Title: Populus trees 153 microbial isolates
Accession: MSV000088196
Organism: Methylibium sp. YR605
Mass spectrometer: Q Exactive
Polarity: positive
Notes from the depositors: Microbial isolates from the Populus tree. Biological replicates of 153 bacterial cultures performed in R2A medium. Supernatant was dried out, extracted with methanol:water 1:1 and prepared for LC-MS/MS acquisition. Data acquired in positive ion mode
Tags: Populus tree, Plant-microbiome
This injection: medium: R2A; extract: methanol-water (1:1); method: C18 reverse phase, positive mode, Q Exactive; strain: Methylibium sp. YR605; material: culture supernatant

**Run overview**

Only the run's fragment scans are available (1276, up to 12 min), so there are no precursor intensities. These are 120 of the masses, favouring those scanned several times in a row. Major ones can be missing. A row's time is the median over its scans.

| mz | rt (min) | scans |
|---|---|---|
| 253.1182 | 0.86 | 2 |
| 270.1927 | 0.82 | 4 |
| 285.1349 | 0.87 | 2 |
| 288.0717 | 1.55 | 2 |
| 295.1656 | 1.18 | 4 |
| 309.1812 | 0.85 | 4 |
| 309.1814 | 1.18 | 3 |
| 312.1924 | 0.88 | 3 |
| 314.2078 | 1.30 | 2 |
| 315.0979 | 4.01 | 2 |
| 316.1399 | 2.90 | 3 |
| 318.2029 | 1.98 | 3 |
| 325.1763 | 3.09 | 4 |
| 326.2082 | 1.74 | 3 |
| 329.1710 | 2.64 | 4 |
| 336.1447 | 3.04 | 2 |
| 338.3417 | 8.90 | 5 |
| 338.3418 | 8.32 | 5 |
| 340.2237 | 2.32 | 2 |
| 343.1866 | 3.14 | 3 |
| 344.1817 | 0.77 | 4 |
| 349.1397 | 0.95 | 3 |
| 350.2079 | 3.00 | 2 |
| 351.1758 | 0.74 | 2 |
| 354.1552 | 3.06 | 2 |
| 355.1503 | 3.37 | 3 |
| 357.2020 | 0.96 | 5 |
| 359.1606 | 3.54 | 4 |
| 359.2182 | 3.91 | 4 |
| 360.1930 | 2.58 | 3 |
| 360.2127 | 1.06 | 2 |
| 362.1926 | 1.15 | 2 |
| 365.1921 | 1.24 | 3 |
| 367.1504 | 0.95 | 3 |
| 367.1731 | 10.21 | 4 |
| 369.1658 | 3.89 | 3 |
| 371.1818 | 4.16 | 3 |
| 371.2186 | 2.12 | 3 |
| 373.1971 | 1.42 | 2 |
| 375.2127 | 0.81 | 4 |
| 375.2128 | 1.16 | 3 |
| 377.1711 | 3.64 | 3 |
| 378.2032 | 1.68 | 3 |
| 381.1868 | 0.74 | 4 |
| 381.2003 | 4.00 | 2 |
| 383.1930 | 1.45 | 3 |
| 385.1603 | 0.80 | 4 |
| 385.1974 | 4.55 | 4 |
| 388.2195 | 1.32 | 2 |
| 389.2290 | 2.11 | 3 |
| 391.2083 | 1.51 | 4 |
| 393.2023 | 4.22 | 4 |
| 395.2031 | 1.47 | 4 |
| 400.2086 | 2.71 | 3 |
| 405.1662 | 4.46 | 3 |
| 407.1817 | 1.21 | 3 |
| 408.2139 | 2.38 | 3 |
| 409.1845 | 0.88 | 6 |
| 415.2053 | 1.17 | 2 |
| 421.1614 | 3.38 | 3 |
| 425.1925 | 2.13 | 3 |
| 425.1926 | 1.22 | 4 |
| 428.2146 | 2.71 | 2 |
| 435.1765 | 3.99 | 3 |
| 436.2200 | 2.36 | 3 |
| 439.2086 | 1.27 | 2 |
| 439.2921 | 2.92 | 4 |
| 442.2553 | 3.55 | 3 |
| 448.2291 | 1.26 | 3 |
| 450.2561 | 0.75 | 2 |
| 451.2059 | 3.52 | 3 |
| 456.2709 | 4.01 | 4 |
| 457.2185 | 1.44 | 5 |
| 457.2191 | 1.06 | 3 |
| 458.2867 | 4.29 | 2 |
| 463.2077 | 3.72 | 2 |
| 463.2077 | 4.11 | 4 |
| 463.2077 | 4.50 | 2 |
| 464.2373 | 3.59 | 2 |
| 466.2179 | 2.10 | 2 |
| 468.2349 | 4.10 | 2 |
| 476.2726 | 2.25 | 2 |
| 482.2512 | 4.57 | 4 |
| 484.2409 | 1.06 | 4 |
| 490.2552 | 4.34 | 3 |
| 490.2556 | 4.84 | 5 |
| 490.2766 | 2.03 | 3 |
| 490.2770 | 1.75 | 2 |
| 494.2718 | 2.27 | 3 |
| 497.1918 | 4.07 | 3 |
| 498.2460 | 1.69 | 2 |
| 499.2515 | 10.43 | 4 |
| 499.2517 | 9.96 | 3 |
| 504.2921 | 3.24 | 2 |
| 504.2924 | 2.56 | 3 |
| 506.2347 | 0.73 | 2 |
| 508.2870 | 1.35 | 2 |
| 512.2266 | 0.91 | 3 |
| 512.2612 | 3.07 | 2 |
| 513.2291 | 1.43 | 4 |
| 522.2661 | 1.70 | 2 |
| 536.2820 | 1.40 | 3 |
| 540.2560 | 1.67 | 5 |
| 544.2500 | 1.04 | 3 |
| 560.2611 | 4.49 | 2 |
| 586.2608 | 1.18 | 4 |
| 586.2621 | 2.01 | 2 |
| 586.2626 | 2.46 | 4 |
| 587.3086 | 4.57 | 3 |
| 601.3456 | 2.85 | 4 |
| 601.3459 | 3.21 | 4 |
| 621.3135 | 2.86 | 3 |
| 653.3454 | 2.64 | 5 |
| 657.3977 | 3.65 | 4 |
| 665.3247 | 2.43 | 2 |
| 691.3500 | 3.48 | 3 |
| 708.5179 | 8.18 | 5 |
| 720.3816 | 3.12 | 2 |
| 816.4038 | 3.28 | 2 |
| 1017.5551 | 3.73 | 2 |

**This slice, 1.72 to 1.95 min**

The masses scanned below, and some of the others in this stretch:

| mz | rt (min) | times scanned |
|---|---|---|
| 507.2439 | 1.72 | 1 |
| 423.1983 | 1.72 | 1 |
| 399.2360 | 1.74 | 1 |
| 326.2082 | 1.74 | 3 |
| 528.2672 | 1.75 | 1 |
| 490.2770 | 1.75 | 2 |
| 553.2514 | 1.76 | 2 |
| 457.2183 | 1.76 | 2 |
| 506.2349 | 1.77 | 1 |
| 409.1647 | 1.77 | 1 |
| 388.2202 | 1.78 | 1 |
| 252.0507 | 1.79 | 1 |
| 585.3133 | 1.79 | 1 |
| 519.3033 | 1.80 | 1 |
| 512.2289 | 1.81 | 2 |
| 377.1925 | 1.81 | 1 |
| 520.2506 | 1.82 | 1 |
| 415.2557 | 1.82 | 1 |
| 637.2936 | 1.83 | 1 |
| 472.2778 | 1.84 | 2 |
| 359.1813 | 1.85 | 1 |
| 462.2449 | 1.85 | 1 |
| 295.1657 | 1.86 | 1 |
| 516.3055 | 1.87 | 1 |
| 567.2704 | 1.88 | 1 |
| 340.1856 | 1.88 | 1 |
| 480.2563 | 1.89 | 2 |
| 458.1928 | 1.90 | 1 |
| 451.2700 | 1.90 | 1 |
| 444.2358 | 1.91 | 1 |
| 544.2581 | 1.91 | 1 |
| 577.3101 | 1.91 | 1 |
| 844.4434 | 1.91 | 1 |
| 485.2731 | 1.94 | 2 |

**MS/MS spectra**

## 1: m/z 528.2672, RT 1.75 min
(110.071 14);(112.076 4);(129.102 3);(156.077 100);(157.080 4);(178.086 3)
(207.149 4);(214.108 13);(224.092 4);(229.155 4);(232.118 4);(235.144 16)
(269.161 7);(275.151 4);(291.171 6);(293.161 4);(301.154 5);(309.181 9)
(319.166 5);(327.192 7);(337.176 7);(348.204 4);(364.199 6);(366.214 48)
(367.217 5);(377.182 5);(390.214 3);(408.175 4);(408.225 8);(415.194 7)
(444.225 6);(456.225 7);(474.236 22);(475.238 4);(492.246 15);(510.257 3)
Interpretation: Ion C23H38N5O9+, likely [M+H]+ of C23H37N5O9; structure open.
Peaks:
  110.071 C5H8N3+
  156.077 C6H10N3O2+
  214.108 C10H16NO4+
  224.092 C11H14NO4+
  229.155 C11H21N2O3+
  235.144 C13H19N2O2+
  269.161 C12H21N4O3+
  275.151 C14H19N4O2+
  291.171 C16H23N2O3+
  301.154 C17H21N2O3+
  309.181 C16H25N2O4+
  319.166 C17H23N2O4+
  327.192 C16H27N2O5+
  337.176 C17H25N2O5+
  364.199 C17H26N5O4+
  366.214 C17H28N5O4+
  474.236 C23H32N5O6+ (3 H2O lost)
  492.246 C23H34N5O7+ (2 H2O lost)

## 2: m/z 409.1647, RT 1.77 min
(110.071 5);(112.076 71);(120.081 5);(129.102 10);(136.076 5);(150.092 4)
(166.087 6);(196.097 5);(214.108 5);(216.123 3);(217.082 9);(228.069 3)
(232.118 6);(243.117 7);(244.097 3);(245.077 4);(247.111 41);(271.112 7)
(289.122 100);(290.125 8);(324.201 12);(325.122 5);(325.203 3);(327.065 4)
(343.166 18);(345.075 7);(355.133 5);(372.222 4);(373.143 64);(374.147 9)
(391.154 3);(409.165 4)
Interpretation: Ion formula probably C16H29N2O8S+.
Peaks:
  112.076 C6H10NO+
  136.076 C8H10NO+
  150.092 C9H12NO+
  166.087 C9H12NO2+
  196.097 C10H14NO3+
  214.108 C10H16NO4+
  217.082 C8H13N2O5+
  232.118 C10H18NO5+
  243.117 C11H19N2O2S+
  245.077 C9H13N2O6+
  247.111 C10H19N2O3S+
  271.112 C12H19N2O3S+
  289.122 C12H21N2O4S+
  325.122 C15H21N2O4S+
  355.133 C16H23N2O5S+ (3 H2O lost)
  373.143 C16H25N2O6S+ (2 H2O lost)
  409.165 C16H29N2O8S+ (precursor)

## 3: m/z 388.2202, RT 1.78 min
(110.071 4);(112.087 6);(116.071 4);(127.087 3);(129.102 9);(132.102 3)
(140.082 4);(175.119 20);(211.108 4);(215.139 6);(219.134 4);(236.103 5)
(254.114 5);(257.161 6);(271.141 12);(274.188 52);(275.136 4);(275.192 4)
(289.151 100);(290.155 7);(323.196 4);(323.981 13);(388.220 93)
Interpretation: Ion C16H30N5O6+, likely [M+H]+ of C16H29N5O6; structure open.
Peaks:
  110.071 C5H8N3+
  112.087 C5H10N3+
  116.071 C5H10NO2+
  175.119 C6H15N4O2+
  211.108 C10H15N2O3+
  215.139 C10H19N2O3+
  254.114 C11H16N3O4+
  257.161 C11H21N4O3+
  271.141 C11H19N4O4+
  274.188 C11H24N5O3+
  275.136 C10H19N4O5+
  289.151 C11H21N4O5+ (C5H9NO lost)
  388.220 C16H30N5O6+ (precursor)

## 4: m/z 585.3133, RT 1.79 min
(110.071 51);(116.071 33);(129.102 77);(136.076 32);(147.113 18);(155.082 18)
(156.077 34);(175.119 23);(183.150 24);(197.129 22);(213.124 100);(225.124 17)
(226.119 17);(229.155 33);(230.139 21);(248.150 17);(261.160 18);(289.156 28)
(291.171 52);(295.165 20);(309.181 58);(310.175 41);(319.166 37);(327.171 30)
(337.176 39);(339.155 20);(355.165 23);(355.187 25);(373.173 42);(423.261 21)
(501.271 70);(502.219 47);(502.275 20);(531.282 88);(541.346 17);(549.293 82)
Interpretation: Losses from the precursor: 2 H2O to 549.293, 3 H2O to 531.282, C6H10O5 to 423.261. Fragments with one fitting formula: 155.082 C7H11N2O2+, 147.113 C6H15N2O2+, 136.076 C8H10NO+, 116.071 C5H10NO2+, 110.071 C5H8N3+. Tentative formulas, best first: C27H45N4O10+ 0.13. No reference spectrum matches.

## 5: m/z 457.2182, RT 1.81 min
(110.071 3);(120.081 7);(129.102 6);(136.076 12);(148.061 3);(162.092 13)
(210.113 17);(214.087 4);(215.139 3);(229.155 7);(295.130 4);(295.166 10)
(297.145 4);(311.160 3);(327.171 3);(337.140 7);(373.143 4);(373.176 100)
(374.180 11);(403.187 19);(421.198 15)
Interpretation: Ion formula probably C21H33N2O9+. A better scan would help confirm this.
Peaks:
  136.076 C8H10NO+
  162.092 C10H12NO+
  210.113 C11H16NO3+
  214.087 C13H12NO2+
  229.155 C11H21N2O3+
  295.130 C14H19N2O5+
  295.166 C15H23N2O4+
  297.145 C14H21N2O5+
  337.140 C16H21N2O6+
  373.176 C20H25N2O5+
  403.187 C21H27N2O6+ (3 H2O lost)
  421.198 C21H29N2O7+ (2 H2O lost)

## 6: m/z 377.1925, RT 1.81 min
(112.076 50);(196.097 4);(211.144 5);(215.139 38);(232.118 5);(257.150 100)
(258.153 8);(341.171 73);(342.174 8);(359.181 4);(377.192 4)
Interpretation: Ion C16H29N2O8+, likely [M+H]+ of C16H28N2O8; structure open.
Peaks:
  112.076 C6H10NO+
  196.097 C10H14NO3+
  211.144 C11H19N2O2+
  215.139 C10H19N2O3+
  232.118 C10H18NO5+
  257.150 C12H21N2O4+
  341.171 C16H25N2O6+ (2 H2O lost)
  359.181 C16H27N2O7+ (H2O lost)
  377.192 C16H29N2O8+ (precursor)

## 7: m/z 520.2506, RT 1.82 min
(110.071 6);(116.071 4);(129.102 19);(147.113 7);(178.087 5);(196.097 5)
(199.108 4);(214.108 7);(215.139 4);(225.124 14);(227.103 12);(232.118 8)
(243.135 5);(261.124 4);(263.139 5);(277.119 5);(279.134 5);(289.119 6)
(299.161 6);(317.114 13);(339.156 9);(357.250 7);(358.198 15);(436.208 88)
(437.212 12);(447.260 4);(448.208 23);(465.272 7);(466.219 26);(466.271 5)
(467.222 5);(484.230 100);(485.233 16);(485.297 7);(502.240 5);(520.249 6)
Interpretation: Ion formula probably C22H38N3O11+.
Peaks:
  110.071 C5H8N3+
  116.071 C5H10NO2+
  147.113 C6H15N2O2+
  178.087 C10H12NO2+
  196.097 C10H14NO3+
  199.108 C9H15N2O3+
  214.108 C10H16NO4+
  215.139 C10H19N2O3+
  225.124 C11H17N2O3+
  227.103 C10H15N2O4+
  232.118 C10H18NO5+
  243.135 C11H19N2O4+
  261.124 C14H17N2O3+
  263.139 C14H19N2O3+
  277.119 C14H17N2O4+
  279.134 C14H19N2O4+
  299.161 C14H23N2O5+
  339.156 C16H23N2O6+
  358.198 C16H28N3O6+
  436.208 C21H30N3O7+
  448.208 C22H30N3O7+
  466.219 C22H32N3O8+ (3 H2O lost)
  484.230 C22H34N3O9+ (2 H2O lost)
  502.240 C22H36N3O10+ (H2O lost)
  520.249 C22H38N3O11+ (precursor)

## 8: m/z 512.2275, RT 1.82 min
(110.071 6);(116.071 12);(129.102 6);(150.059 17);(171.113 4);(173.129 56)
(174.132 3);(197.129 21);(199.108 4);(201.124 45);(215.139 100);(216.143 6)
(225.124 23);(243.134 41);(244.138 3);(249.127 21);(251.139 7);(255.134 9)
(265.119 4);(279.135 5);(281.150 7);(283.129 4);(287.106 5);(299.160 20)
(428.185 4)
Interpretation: Ion C20H38N3O10S+, likely [M+H]+ of C20H37N3O10S; structure open.
Peaks:
  110.071 C5H8N3+
  116.071 C5H10NO2+
  150.059 C5H12NO2S+
  173.129 C8H17N2O2+
  197.129 C10H17N2O2+
  199.108 C9H15N2O3+
  201.124 C9H17N2O3+
  215.139 C10H19N2O3+
  225.124 C11H17N2O3+
  243.134 C11H19N2O4+
  251.139 C13H19N2O3+
  255.134 C12H19N2O4+
  279.135 C14H19N2O4+
  281.150 C14H21N2O4+
  287.106 C12H19N2O4S+
  299.160 C14H23N2O5+
  428.185 C19H30N3O6S+

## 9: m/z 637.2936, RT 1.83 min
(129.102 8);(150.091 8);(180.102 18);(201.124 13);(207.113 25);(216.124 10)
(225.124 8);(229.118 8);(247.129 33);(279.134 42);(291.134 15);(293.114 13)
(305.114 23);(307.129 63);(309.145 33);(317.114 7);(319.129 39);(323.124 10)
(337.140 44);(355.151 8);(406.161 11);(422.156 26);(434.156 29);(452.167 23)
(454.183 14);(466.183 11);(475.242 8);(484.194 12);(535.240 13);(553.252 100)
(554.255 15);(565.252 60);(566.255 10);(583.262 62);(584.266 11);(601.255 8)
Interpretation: Losses from the precursor: 3 H2O to 583.262. Fragments with one fitting formula: 150.091 C9H12NO+. No confident formula. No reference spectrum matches.

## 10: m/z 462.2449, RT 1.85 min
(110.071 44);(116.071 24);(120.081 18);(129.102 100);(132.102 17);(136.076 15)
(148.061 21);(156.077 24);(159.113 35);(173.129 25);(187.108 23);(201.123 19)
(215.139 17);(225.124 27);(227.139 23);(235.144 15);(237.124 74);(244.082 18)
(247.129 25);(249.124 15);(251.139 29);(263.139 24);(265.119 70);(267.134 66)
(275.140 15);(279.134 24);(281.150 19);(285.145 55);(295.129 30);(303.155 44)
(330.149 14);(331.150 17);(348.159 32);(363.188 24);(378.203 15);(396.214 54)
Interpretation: Ion formula probably C20H36N3O9+. This ion alone may not settle the call.
Peaks:
  110.071 C5H8N3+
  116.071 C5H10NO2+
  132.102 C6H14NO2+
  136.076 C8H10NO+
  148.061 C5H10NO4+
  156.077 C6H10N3O2+
  159.113 C7H15N2O2+
  173.129 C8H17N2O2+
  187.108 C8H15N2O3+
  201.123 C9H17N2O3+
  215.139 C10H19N2O3+
  225.124 C11H17N2O3+
  227.139 C11H19N2O3+
  235.144 C13H19N2O2+
  237.124 C12H17N2O3+
  244.082 C10H14NO6+
  247.129 C10H19N2O5+
  249.124 C13H17N2O3+
  251.139 C13H19N2O3+
  267.134 C13H19N2O4+
  281.150 C14H21N2O4+
  285.145 C13H21N2O5+
  303.155 C13H23N2O6+
  331.150 C14H23N2O7+
  378.203 C19H28N3O5+
  396.214 C19H30N3O6+

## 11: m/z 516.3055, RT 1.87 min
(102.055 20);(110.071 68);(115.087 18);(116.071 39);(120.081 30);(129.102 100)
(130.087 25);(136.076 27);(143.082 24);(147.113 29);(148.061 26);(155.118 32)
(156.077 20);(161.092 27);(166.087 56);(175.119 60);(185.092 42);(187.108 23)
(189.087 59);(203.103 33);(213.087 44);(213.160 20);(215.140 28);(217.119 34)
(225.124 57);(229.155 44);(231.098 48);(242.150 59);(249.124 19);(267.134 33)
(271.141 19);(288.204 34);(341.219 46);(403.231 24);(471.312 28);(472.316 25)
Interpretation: Losses from the precursor: CO2 to 472.316. Fragments with one fitting formula: 161.092 C6H13N2O3+, 156.077 C6H10N3O2+, 155.118 C8H15N2O+, 148.061 C5H10NO4+, 147.113 C6H15N2O2+, 143.082 C6H11N2O2+, 136.076 C8H10NO+, 130.087 C6H12NO2+, 116.071 C5H10NO2+, 115.087 C5H11N2O+, 110.071 C5H8N3+, 102.055 C4H8NO2+. No confident formula. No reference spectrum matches.

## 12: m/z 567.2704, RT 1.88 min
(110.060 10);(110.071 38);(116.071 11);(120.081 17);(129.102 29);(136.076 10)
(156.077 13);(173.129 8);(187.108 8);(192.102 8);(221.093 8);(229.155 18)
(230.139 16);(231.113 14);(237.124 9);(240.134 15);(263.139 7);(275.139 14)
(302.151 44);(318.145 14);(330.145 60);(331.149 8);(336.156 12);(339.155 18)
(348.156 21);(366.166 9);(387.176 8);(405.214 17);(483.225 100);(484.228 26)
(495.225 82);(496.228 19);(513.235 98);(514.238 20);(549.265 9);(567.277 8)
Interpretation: Fragments with one fitting formula: 173.129 C8H17N2O2+, 156.077 C6H10N3O2+, 136.076 C8H10NO+, 116.071 C5H10NO2+, 110.071 C5H8N3+, 110.060 C6H8NO+. No confident formula. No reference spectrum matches.

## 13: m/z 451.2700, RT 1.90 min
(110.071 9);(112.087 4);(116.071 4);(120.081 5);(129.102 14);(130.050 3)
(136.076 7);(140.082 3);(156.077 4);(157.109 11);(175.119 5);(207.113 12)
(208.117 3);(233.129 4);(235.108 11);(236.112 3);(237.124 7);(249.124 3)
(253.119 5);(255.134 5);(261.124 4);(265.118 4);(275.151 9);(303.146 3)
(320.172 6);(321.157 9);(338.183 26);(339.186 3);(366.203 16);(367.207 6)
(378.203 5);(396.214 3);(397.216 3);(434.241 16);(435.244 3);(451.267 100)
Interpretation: Fragments with one fitting formula: 157.109 C6H13N4O+, 156.077 C6H10N3O2+, 140.082 C6H10N3O+, 136.076 C8H10NO+, 130.050 C5H8NO3+, 116.071 C5H10NO2+, 112.087 C5H10N3+, 110.071 C5H8N3+. No confident formula. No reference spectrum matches.

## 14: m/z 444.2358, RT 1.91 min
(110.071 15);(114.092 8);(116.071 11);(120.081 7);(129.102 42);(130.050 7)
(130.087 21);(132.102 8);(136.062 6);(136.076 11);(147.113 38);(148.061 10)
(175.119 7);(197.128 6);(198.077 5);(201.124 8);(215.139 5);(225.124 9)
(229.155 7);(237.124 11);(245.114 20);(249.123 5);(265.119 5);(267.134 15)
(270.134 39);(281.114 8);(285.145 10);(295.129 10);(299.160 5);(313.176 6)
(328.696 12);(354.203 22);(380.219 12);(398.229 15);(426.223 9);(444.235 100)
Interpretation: Ion formula probably C20H34N3O8+.
Peaks:
  110.071 C5H8N3+
  114.092 C6H12NO+
  116.071 C5H10NO2+
  130.050 C5H8NO3+
  130.087 C6H12NO2+
  132.102 C6H14NO2+
  136.076 C8H10NO+
  147.113 C6H15N2O2+
  148.061 C5H10NO4+
  197.128 C10H17N2O2+
  198.077 C9H12NO4+
  201.124 C9H17N2O3+
  215.139 C10H19N2O3+
  225.124 C11H17N2O3+
  229.155 C11H21N2O3+
  237.124 C12H17N2O3+
  245.114 C10H17N2O5+
  249.123 C13H17N2O3+
  265.119 C13H17N2O4+
  267.134 C13H19N2O4+
  270.134 C13H20NO5+
  281.114 C13H17N2O5+
  285.145 C13H21N2O5+
  295.129 C14H19N2O5+
  299.160 C14H23N2O5+
  313.176 C15H25N2O5+
  354.203 C17H28N3O5+ (C3H6O3 lost)
  380.219 C19H30N3O5+ (CH2O2 + H2O lost)
  398.229 C19H32N3O6+ (CH2O2 lost)
  426.223 C20H32N3O7+ (H2O lost)
  444.235 C20H34N3O8+ (precursor)

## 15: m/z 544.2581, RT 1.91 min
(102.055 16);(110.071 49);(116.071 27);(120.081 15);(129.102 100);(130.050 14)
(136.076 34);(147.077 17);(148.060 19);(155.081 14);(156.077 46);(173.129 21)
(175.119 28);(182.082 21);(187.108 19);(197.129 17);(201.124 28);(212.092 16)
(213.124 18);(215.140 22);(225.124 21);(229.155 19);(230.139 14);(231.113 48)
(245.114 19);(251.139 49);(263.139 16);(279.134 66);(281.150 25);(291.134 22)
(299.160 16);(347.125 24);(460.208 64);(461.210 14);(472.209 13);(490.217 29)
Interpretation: Fragments with one fitting formula: 173.129 C8H17N2O2+, 156.077 C6H10N3O2+, 155.081 C7H11N2O2+, 147.077 C5H11N2O3+, 136.076 C8H10NO+, 130.050 C5H8NO3+, 116.071 C5H10NO2+, 110.071 C5H8N3+, 102.055 C4H8NO2+. No confident formula. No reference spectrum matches.

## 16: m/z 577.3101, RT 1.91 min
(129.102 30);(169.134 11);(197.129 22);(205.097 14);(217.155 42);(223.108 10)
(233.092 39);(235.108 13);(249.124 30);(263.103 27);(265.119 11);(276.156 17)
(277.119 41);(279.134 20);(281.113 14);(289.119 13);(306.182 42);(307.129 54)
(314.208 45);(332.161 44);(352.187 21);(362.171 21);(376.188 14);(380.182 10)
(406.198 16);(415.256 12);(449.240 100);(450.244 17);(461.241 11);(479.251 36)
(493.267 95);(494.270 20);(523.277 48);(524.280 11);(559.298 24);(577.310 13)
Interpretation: Losses from the precursor: H2O to 559.298, 3 H2O to 523.277, C6H10O5 to 415.256. Fragments with one fitting formula: 169.134 C9H17N2O+. Tentative formulas, best first: C30H45N2O9+ 0.23; C28H46N2NaO9+ 0.13. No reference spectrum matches.

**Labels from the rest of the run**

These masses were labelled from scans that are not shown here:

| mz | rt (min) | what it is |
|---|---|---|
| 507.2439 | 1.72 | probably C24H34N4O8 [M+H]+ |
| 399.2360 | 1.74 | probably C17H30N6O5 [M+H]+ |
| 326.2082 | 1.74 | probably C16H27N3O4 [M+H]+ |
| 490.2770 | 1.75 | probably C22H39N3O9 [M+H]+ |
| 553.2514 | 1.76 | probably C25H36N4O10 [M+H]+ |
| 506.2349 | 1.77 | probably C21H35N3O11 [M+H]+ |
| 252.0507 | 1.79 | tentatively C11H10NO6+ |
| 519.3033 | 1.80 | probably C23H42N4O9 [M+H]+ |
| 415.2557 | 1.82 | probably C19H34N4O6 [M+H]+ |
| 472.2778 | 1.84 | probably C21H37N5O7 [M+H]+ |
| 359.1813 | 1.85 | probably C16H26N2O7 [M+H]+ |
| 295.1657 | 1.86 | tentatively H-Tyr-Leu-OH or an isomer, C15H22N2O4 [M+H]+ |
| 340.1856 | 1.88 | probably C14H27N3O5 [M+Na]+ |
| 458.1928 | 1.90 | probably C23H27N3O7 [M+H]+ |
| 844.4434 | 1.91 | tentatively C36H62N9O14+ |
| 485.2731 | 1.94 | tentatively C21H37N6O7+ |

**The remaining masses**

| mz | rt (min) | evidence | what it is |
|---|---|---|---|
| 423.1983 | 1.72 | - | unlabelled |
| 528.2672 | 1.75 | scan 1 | probably C23H37N5O9 [M+H]+ |
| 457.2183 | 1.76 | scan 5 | tentatively C21H33N2O9+ |
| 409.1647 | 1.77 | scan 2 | tentatively C16H29N2O8S+ |
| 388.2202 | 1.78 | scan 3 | probably C16H29N5O6 [M+H]+ |
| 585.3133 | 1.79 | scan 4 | unlabelled |
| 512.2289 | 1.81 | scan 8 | probably C20H37N3O10S [M+H]+ |
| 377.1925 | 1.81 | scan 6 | probably C16H28N2O8 [M+H]+ |
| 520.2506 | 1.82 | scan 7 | tentatively C22H38N3O11+ |
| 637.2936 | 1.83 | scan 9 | unlabelled |
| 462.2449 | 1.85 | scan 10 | tentatively C20H36N3O9+ |
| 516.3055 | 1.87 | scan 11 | unlabelled |
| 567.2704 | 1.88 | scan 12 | unlabelled |
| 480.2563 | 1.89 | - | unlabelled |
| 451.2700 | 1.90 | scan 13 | unlabelled |
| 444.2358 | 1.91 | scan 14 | tentatively C20H34N3O8+ |
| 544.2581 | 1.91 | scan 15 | unlabelled |
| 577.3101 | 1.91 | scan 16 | unlabelled |